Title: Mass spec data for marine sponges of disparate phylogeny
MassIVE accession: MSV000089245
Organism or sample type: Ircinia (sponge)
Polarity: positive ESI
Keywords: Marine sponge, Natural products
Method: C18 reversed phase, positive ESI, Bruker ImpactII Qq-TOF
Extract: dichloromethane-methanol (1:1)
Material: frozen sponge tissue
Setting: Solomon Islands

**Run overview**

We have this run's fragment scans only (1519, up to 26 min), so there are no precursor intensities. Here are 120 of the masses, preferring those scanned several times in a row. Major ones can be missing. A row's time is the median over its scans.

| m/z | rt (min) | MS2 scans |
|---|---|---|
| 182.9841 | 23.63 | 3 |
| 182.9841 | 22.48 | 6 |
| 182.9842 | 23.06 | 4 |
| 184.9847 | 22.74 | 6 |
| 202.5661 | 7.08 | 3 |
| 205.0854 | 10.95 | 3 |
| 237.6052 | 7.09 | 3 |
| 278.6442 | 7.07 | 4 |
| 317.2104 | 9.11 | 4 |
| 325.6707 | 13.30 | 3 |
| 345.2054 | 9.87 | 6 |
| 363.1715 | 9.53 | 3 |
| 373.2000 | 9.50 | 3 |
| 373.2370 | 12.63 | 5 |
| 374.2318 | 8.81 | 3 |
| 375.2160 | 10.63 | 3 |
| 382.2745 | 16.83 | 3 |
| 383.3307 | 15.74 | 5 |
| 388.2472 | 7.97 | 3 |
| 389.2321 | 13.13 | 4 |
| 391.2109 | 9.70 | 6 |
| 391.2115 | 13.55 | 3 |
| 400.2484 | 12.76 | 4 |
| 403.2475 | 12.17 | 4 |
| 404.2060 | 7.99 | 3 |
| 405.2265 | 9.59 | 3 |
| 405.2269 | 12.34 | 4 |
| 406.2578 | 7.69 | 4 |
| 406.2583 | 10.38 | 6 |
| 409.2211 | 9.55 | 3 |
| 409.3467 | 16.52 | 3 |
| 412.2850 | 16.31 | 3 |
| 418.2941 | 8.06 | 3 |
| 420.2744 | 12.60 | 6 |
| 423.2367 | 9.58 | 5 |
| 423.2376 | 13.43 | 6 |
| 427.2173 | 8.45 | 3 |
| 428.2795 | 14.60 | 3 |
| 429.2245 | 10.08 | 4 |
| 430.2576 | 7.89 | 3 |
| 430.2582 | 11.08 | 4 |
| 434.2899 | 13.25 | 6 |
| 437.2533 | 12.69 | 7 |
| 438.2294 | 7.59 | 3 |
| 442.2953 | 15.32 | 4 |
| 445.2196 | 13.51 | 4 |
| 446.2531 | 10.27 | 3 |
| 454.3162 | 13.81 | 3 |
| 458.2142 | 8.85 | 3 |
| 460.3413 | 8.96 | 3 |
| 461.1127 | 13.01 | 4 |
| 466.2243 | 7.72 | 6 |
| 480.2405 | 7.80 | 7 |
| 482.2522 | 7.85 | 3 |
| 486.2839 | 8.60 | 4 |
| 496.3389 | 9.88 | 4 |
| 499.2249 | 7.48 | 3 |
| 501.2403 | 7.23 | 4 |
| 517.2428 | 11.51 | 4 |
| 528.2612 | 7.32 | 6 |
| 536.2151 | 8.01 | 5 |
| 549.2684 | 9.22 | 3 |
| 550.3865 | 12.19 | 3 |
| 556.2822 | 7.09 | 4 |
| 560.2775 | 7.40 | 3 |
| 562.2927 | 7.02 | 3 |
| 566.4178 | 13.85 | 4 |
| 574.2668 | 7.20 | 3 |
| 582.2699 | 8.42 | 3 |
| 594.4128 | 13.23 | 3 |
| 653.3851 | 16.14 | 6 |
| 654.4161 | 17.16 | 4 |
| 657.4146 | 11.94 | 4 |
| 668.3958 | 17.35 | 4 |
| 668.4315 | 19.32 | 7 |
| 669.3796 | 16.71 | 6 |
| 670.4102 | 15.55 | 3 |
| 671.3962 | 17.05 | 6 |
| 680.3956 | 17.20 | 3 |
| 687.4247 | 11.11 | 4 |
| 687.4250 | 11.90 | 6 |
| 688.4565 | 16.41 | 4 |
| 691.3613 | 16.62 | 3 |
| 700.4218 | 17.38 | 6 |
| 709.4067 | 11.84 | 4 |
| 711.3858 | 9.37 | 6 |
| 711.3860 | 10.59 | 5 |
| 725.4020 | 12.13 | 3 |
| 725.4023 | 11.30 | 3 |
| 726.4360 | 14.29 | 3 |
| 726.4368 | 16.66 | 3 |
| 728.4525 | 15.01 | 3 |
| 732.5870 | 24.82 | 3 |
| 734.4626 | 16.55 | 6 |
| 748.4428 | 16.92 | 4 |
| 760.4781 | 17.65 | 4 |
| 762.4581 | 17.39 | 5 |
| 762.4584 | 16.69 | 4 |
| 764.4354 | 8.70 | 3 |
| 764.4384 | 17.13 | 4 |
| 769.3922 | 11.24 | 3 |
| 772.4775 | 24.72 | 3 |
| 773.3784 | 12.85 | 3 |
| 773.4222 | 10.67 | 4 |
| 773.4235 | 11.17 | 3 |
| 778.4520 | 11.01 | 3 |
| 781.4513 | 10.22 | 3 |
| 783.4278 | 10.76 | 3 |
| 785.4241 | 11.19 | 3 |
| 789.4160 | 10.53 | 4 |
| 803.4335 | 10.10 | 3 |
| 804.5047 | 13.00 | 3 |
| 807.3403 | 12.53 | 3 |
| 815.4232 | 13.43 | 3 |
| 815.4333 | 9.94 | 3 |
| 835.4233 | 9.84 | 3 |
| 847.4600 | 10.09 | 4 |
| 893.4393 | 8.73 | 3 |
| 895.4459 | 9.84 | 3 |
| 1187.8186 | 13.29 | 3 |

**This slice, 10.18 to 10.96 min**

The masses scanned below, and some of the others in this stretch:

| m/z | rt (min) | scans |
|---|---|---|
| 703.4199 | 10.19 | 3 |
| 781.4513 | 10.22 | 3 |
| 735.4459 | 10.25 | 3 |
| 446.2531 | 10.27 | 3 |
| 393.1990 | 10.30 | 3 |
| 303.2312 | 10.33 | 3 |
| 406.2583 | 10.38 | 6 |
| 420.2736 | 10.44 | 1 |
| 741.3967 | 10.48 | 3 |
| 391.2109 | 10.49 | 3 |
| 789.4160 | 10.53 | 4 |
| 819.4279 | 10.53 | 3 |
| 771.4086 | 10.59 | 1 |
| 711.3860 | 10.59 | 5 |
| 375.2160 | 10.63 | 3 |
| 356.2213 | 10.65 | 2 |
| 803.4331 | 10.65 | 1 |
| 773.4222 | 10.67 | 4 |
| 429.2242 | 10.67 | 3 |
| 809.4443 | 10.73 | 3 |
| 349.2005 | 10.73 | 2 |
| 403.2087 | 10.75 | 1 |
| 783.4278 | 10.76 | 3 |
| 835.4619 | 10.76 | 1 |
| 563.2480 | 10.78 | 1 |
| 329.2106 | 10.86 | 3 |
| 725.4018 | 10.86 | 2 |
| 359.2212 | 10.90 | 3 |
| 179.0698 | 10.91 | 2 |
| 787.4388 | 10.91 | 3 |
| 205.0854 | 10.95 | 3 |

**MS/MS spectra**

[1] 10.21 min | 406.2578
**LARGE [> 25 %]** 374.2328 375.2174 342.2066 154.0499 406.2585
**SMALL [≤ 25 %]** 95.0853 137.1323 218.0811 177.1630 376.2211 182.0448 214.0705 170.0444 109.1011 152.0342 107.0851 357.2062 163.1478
Best ion formula, uncertain: C23H36NO5+. Confidence 0.65.
Peaks: 406.2585: precursor; 375.2174: C22H31O5+ (CH5N lost); 374.2328: C22H32NO4+ (CH4O lost); 357.2062: C22H29O4+; 342.2066: C21H28NO3+; 218.0811: C12H12NO3+; 214.0705: C9H12NO5+; 182.0448: C8H8NO4+; 170.0444: C7H8NO4+; 163.1478: C12H19+; 154.0499: C7H8NO3+; 152.0342: C7H6NO3+; 109.1011: C8H13+; 107.0851: C8H11+; 95.0853: C7H11+

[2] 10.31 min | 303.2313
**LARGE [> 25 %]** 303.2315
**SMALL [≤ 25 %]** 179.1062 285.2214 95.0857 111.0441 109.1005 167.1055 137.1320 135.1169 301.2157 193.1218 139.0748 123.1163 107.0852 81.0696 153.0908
The ion is C20H31O2+. Confidence 1.00.
Peaks: 303.2315: precursor; 285.2214: C20H29O+ (H2O lost); 193.1218: C12H17O2+; 179.1062: C11H15O2+; 167.1055: C10H15O2+; 153.0908: C9H13O2+; 139.0748: C8H11O2+; 135.1169: C10H15+; 123.1163: C9H15+; 111.0441: C6H7O2+; 109.1005: C8H13+; 107.0852: C8H11+; 95.0857: C7H11+; 81.0696: C6H9+

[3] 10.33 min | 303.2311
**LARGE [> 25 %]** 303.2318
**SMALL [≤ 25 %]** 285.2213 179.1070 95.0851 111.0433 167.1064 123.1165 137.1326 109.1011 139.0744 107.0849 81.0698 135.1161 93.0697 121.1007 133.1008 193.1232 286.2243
The ion is C20H31O2+. Confidence 1.00.
Peaks: 303.2318: precursor; 285.2213: C20H29O+ (H2O lost); 193.1232: C12H17O2+; 179.1070: C11H15O2+; 167.1064: C10H15O2+; 139.0744: C8H11O2+; 135.1161: C10H15+; 133.1008: C10H13+; 123.1165: C9H15+; 121.1007: C9H13+; 111.0433: C6H7O2+; 109.1011: C8H13+; 107.0849: C8H11+; 95.0851: C7H11+; 93.0697: C7H9+; 81.0698: C6H9+

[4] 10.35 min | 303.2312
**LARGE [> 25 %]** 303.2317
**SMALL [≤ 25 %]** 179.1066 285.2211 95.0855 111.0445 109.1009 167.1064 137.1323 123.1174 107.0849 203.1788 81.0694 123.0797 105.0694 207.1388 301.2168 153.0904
The ion is C20H31O2+. Confidence 1.00.
Peaks: 303.2317: precursor; 285.2211: C20H29O+ (H2O lost); 207.1388: C13H19O2+ (C7H12 lost); 203.1788: C15H23+; 179.1066: C11H15O2+; 167.1064: C10H15O2+; 153.0904: C9H13O2+; 123.1174: C9H15+; 123.0797: C8H11O+; 111.0445: C6H7O2+; 109.1009: C8H13+; 107.0849: C8H11+; 105.0694: C8H9+; 95.0855: C7H11+; 81.0694: C6H9+

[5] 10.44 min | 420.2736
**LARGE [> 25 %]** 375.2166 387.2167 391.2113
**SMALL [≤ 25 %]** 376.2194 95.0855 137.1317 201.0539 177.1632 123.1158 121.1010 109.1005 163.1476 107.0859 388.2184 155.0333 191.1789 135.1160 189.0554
Best ion formula, uncertain: C24H38NO5+. Confidence 0.58.
Peaks: 375.2166: C22H31O5+ (C2H7N lost); 201.0539: C12H9O3+; 191.1789: C14H23+; 189.0554: C11H9O3+; 163.1476: C12H19+; 155.0333: C7H7O4+; 135.1160: C10H15+; 123.1158: C9H15+; 121.1010: C9H13+; 109.1005: C8H13+; 107.0859: C8H11+; 95.0855: C7H11+

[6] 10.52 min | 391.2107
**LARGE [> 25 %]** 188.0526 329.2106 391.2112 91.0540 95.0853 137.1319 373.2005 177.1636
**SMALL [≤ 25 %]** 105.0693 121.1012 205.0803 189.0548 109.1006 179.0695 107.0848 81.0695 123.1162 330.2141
C22H31O6+; most likely C22H30O6 as [M+H]+. No structure assigned. Confidence 0.85.
Peaks: 391.2112: precursor; 373.2005: C22H29O5+ (H2O lost); 329.2106: C21H29O3+ (CH2O3 lost); 179.0695: C10H11O3+; 123.1162: C9H15+; 121.1012: C9H13+; 109.1006: C8H13+; 107.0848: C8H11+; 105.0693: C8H9+; 95.0853: C7H11+; 91.0540: C7H7+; 81.0695: C6H9+

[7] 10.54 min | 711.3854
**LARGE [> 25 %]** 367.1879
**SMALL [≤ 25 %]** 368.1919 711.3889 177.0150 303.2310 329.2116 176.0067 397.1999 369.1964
The ion is C42H56NaO8+. Confidence 0.98. Likely class: Prenol lipids.
Peaks: 711.3889: precursor; 329.2116: C21H29O3+; 177.0150: C7H6NaO4+

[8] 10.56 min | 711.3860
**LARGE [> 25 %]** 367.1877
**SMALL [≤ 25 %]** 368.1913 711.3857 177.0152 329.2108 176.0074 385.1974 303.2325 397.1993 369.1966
The ion is C42H56NaO8+. Confidence 0.98.
Peaks: 711.3857: precursor; 177.0152: C7H6NaO4+

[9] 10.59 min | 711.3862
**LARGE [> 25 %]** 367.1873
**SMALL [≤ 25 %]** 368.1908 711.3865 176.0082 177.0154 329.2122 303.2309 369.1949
The ion is C42H56NaO8+. Confidence 0.98.
Peaks: 711.3865: precursor; 329.2122: C21H29O3+; 177.0154: C7H6NaO4+

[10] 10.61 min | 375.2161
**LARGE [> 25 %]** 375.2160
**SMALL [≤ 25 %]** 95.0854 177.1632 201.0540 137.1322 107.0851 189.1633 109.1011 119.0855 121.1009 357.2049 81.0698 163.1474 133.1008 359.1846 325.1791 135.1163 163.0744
The ion is C22H31O5+. Confidence 1.00.
Peaks: 375.2160: precursor; 359.1846: C21H27O5+ (CH4 lost); 357.2049: C22H29O4+ (H2O lost); 325.1791: C21H25O3+; 201.0540: C12H9O3+; 189.1633: C14H21+; 163.1474: C12H19+; 163.0744: C10H11O2+; 135.1163: C10H15+; 133.1008: C10H13+; 121.1009: C9H13+; 119.0855: C9H11+; 109.1011: C8H13+; 107.0851: C8H11+; 95.0854: C7H11+; 81.0698: C6H9+

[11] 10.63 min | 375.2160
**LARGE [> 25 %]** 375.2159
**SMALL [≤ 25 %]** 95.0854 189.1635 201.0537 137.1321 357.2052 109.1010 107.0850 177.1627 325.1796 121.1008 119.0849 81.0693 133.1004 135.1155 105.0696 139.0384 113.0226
The ion is C22H31O5+. Confidence 1.00.
Peaks: 375.2159: precursor; 357.2052: C22H29O4+ (H2O lost); 325.1796: C21H25O3+; 201.0537: C12H9O3+; 189.1635: C14H21+; 139.0384: C7H7O3+; 135.1155: C10H15+; 133.1004: C10H13+; 121.1008: C9H13+; 119.0849: C9H11+; 113.0226: C5H5O3+; 109.1010: C8H13+; 107.0850: C8H11+; 105.0696: C8H9+; 95.0854: C7H11+; 81.0693: C6H9+

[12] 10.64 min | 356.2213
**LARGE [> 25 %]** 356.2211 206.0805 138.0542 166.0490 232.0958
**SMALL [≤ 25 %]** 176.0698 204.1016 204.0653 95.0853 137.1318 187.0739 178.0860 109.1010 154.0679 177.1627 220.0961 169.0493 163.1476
The ion is C22H30NO3+. Confidence 0.92.
Peaks: 356.2211: precursor; 232.0958: C13H14NO3+; 220.0961: C12H14NO3+; 206.0805: C11H12NO3+; 204.1016: C12H14NO2+; 204.0653: C11H10NO3+; 187.0739: C12H11O2+; 178.0860: C10H12NO2+; 176.0698: C10H10NO2+; 166.0490: C8H8NO3+; 163.1476: C12H19+; 138.0542: C7H8NO2+; 109.1010: C8H13+; 95.0853: C7H11+

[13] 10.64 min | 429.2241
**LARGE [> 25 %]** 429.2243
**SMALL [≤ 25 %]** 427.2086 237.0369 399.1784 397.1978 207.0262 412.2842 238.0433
Best ion formula, uncertain: C23H34NaO6+. Confidence 0.61.
Peaks: 429.2243: precursor; 399.1784: C21H28NaO6+ (C2H6 lost); 397.1978: C22H30NaO5+ (CH4O lost); 237.0369: C9H10NaO6+; 207.0262: C8H8NaO5+

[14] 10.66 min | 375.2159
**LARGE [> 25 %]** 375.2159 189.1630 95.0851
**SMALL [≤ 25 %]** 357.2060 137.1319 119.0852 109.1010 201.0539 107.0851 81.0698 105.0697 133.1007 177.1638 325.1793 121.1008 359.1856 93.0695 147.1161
The ion is C22H31O5+. Confidence 1.00.
Peaks: 375.2159: precursor; 359.1856: C21H27O5+ (CH4 lost); 357.2060: C22H29O4+ (H2O lost); 325.1793: C21H25O3+; 201.0539: C12H9O3+; 189.1630: C14H21+; 147.1161: C11H15+; 133.1007: C10H13+; 121.1008: C9H13+; 119.0852: C9H11+; 109.1010: C8H13+; 107.0851: C8H11+; 105.0697: C8H9+; 95.0851: C7H11+; 93.0695: C7H9+; 81.0698: C6H9+

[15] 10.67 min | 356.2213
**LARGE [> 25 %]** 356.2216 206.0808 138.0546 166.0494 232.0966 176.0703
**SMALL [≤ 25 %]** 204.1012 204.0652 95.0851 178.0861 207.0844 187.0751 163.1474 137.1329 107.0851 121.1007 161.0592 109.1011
The ion is C22H30NO3+. Confidence 0.92.
Peaks: 356.2216: precursor; 232.0966: C13H14NO3+; 206.0808: C11H12NO3+; 204.1012: C12H14NO2+; 204.0652: C11H10NO3+; 187.0751: C12H11O2+; 178.0861: C10H12NO2+; 176.0703: C10H10NO2+; 166.0494: C8H8NO3+; 163.1474: C12H19+; 161.0592: C10H9O2+; 138.0546: C7H8NO2+; 121.1007: C9H13+; 109.1011: C8H13+; 107.0851: C8H11+; 95.0851: C7H11+

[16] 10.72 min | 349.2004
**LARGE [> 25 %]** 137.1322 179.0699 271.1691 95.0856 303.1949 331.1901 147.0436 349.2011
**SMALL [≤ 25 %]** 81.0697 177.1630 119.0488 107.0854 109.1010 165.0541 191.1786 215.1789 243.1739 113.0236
The ion is C20H29O5+. Confidence 1.00.
Peaks: 349.2011: precursor; 331.1901: C20H27O4+ (H2O lost); 303.1949: C19H27O3+ (CH2O2 lost); 271.1691: C18H23O2+ (C2H6O3 lost); 243.1739: C17H23O+; 215.1789: C16H23+; 191.1786: C14H23+; 179.0699: C10H11O3+; 165.0541: C9H9O3+; 147.0436: C9H7O2+; 119.0488: C8H7O+; 113.0236: C5H5O3+; 109.1010: C8H13+; 107.0854: C8H11+; 95.0856: C7H11+; 81.0697: C6H9+

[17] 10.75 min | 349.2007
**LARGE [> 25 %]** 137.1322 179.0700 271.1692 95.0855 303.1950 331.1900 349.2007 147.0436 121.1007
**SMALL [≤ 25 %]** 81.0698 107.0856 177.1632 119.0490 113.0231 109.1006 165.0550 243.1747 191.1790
The ion is C20H29O5+. Confidence 1.00.
Peaks: 349.2007: precursor; 331.1900: C20H27O4+ (H2O lost); 303.1950: C19H27O3+ (CH2O2 lost); 271.1692: C18H23O2+ (C2H6O3 lost); 243.1747: C17H23O+; 191.1790: C14H23+; 179.0700: C10H11O3+; 165.0550: C9H9O3+; 147.0436: C9H7O2+; 121.1007: C9H13+; 119.0490: C8H7O+; 113.0231: C5H5O3+; 109.1006: C8H13+; 107.0856: C8H11+; 95.0855: C7H11+; 81.0698: C6H9+

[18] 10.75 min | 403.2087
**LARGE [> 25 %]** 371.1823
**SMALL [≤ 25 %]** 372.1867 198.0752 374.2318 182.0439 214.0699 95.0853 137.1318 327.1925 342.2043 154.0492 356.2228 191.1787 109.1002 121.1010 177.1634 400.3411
C21H32NaO6+; most likely C21H32O6 as [M+Na]+. No structure assigned. Confidence 0.93.
Peaks: 371.1823: C20H28NaO5+ (CH4O lost); 191.1787: C14H23+; 121.1010: C9H13+; 109.1002: C8H13+; 95.0853: C7H11+

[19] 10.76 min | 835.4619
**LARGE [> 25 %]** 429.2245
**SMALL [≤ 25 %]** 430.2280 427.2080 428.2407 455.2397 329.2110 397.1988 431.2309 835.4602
Best ion formula, uncertain: C46H68NaO12+. Confidence 0.86.

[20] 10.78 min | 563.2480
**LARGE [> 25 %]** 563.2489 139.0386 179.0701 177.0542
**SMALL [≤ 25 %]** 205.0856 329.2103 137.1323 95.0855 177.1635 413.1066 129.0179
Low-mass fragments fit 95.0855 C7H11+. Ranked ion formulas (unconfirmed): C29H39O11+ 0.35.

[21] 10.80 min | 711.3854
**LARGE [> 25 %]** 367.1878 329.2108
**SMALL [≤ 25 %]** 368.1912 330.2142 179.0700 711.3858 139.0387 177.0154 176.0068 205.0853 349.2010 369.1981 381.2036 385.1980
The ion is C42H56NaO8+. Confidence 0.98.
Peaks: 711.3858: precursor; 205.0853: C12H13O3+; 179.0700: C10H11O3+; 177.0154: C7H6NaO4+; 139.0387: C7H7O3+

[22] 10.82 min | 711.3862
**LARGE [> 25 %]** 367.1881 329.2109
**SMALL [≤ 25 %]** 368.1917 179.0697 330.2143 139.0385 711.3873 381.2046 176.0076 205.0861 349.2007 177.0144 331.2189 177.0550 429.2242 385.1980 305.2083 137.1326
The ion is C42H56NaO8+. Confidence 0.98. Likely class: Prenol lipids.
Peaks: 711.3873: precursor; 205.0861: C12H13O3+; 179.0697: C10H11O3+; 139.0385: C7H7O3+

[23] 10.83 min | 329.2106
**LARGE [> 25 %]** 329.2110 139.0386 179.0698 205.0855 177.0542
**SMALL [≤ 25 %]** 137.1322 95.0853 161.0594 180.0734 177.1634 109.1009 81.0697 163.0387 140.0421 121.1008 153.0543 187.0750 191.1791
The ion is C21H29O3+. Confidence 0.97.
Peaks: 329.2110: precursor; 205.0855: C12H13O3+; 191.1791: C14H23+; 187.0750: C12H11O2+; 179.0698: C10H11O3+; 177.0542: C10H9O3+; 163.0387: C9H7O3+; 161.0594: C10H9O2+; 153.0543: C8H9O3+; 139.0386: C7H7O3+; 121.1008: C9H13+; 109.1009: C8H13+; 95.0853: C7H11+; 81.0697: C6H9+

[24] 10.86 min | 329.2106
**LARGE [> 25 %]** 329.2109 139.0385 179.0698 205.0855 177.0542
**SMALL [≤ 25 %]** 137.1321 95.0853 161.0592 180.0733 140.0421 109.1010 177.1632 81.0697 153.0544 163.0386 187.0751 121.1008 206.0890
The ion is C21H29O3+. Confidence 0.97.
Peaks: 329.2109: precursor; 205.0855: C12H13O3+; 187.0751: C12H11O2+; 179.0698: C10H11O3+; 177.0542: C10H9O3+; 163.0386: C9H7O3+; 161.0592: C10H9O2+; 153.0544: C8H9O3+; 139.0385: C7H7O3+; 121.1008: C9H13+; 109.1010: C8H13+; 95.0853: C7H11+; 81.0697: C6H9+

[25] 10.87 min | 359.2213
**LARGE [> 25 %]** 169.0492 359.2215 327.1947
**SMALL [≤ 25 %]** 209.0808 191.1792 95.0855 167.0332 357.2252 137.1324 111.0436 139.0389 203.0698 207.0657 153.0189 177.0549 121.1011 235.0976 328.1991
C22H31O4+; most likely C22H30O4 as [M+H]+. No structure assigned. Confidence 0.97.
Peaks: 359.2215: precursor; 327.1947: C21H27O3+ (CH4O lost); 235.0976: C13H15O4+; 209.0808: C11H13O4+; 207.0657: C11H11O4+; 203.0698: C12H11O3+; 191.1792: C14H23+; 177.0549: C10H9O3+; 169.0492: C8H9O4+; 167.0332: C8H7O4+; 153.0189: C7H5O4+; 139.0389: C7H7O3+; 121.1011: C9H13+; 111.0436: C6H7O2+; 95.0855: C7H11+

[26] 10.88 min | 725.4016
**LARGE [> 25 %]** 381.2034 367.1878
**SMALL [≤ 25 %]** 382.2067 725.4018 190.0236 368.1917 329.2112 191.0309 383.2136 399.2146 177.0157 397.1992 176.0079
Best ion formula, uncertain: C43H58NaO8+. This ion alone may not settle the call. Confidence 0.75.
Peaks: 725.4018: precursor; 329.2112: C21H29O3+; 191.0309: C8H8NaO4+

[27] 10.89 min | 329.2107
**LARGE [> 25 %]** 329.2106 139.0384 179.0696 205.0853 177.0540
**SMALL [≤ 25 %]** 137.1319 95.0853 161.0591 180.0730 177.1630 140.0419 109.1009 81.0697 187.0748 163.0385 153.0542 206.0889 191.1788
The ion is C21H29O3+. Confidence 0.97.
Peaks: 329.2106: precursor; 205.0853: C12H13O3+; 191.1788: C14H23+; 187.0748: C12H11O2+; 179.0696: C10H11O3+; 177.0540: C10H9O3+; 163.0385: C9H7O3+; 161.0591: C10H9O2+; 153.0542: C8H9O3+; 139.0384: C7H7O3+; 109.1009: C8H13+; 95.0853: C7H11+; 81.0697: C6H9+

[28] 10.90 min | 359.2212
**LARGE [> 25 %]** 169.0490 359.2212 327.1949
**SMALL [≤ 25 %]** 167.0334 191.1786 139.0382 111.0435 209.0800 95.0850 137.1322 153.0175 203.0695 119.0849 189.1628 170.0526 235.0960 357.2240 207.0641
C22H31O4+; most likely C22H30O4 as [M+H]+. No structure assigned. Confidence 0.97.
Peaks: 359.2212: precursor; 327.1949: C21H27O3+ (CH4O lost); 235.0960: C13H15O4+; 209.0800: C11H13O4+; 207.0641: C11H11O4+; 203.0695: C12H11O3+; 191.1786: C14H23+; 189.1628: C14H21+; 169.0490: C8H9O4+; 167.0334: C8H7O4+; 153.0175: C7H5O4+; 139.0382: C7H7O3+; 119.0849: C9H11+; 111.0435: C6H7O2+; 95.0850: C7H11+

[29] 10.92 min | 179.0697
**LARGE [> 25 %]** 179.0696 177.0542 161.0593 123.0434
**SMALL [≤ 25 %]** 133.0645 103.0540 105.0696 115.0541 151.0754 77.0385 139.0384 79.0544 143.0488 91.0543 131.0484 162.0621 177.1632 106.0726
The ion is C10H11O3+. Confidence 1.00.
Peaks: 179.0696: precursor; 161.0593: C10H9O2+ (H2O lost); 151.0754: C9H11O2+ (CO lost); 143.0488: C10H7O+ (2 H2O lost); 139.0384: C7H7O3+ (C3H4 lost); 133.0645: C9H9O+ (CH2O2 lost); 131.0484: C9H7O+ (CH4O2 lost); 123.0434: C7H7O2+ (C3H4O lost); 115.0541: C9H7+ (CH2O2 + H2O lost); 105.0696: C8H9+ (C2H2O3 lost); 103.0540: C8H7+ (C2H4O3 lost); 91.0543: C7H7+ (C3H4O3 lost); 79.0544: C6H7+; 77.0385: C6H5+

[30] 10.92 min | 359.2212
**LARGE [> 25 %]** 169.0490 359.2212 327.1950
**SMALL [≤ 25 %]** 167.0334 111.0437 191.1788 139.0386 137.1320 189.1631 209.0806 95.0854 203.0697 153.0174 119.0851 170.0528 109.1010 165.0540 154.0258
C22H31O4+; most likely C22H30O4 as [M+H]+. No structure assigned. Confidence 0.97.
Peaks: 359.2212: precursor; 327.1950: C21H27O3+ (CH4O lost); 209.0806: C11H13O4+; 203.0697: C12H11O3+; 191.1788: C14H23+; 189.1631: C14H21+; 169.0490: C8H9O4+; 167.0334: C8H7O4+; 165.0540: C9H9O3+; 153.0174: C7H5O4+; 139.0386: C7H7O3+; 119.0851: C9H11+; 111.0437: C6H7O2+; 109.1010: C8H13+; 95.0854: C7H11+

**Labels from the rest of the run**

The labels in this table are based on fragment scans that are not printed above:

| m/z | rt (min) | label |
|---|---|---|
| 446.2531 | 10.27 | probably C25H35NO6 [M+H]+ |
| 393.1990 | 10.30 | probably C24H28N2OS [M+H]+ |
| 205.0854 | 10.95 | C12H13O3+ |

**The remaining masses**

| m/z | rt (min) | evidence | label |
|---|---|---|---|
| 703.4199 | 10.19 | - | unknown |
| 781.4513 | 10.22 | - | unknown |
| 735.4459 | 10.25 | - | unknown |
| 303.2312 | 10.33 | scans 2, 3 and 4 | C20H31O2+ |
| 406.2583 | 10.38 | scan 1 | tentatively C23H36NO5+ |
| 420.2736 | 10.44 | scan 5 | tentatively C24H38NO5+ |
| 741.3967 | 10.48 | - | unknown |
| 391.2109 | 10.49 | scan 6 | probably C22H30O6 [M+H]+ |
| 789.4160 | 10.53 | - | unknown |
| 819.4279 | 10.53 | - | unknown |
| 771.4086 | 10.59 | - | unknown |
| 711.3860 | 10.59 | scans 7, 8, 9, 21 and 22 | C42H56NaO8+ |
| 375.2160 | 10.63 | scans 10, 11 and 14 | C22H31O5+ |
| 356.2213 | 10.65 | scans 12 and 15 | C22H30NO3+ |
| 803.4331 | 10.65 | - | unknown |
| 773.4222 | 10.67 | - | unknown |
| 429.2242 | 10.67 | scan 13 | tentatively C23H34NaO6+ |
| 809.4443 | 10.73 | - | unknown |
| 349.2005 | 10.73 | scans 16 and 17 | C20H29O5+ |
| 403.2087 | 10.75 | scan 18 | probably C21H32O6 [M+Na]+ |
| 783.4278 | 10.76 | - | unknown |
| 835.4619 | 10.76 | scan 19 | tentatively C46H68NaO12+ |
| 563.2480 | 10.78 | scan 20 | unknown |
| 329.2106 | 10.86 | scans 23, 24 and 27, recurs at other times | C21H29O3+ (perhaps background, or a peak's tail) |
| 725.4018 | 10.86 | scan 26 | tentatively C43H58NaO8+ |
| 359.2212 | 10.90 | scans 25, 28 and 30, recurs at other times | probably C22H30O4 [M+H]+ (perhaps background, or a peak's tail) |
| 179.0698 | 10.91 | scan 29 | C10H11O3+ |
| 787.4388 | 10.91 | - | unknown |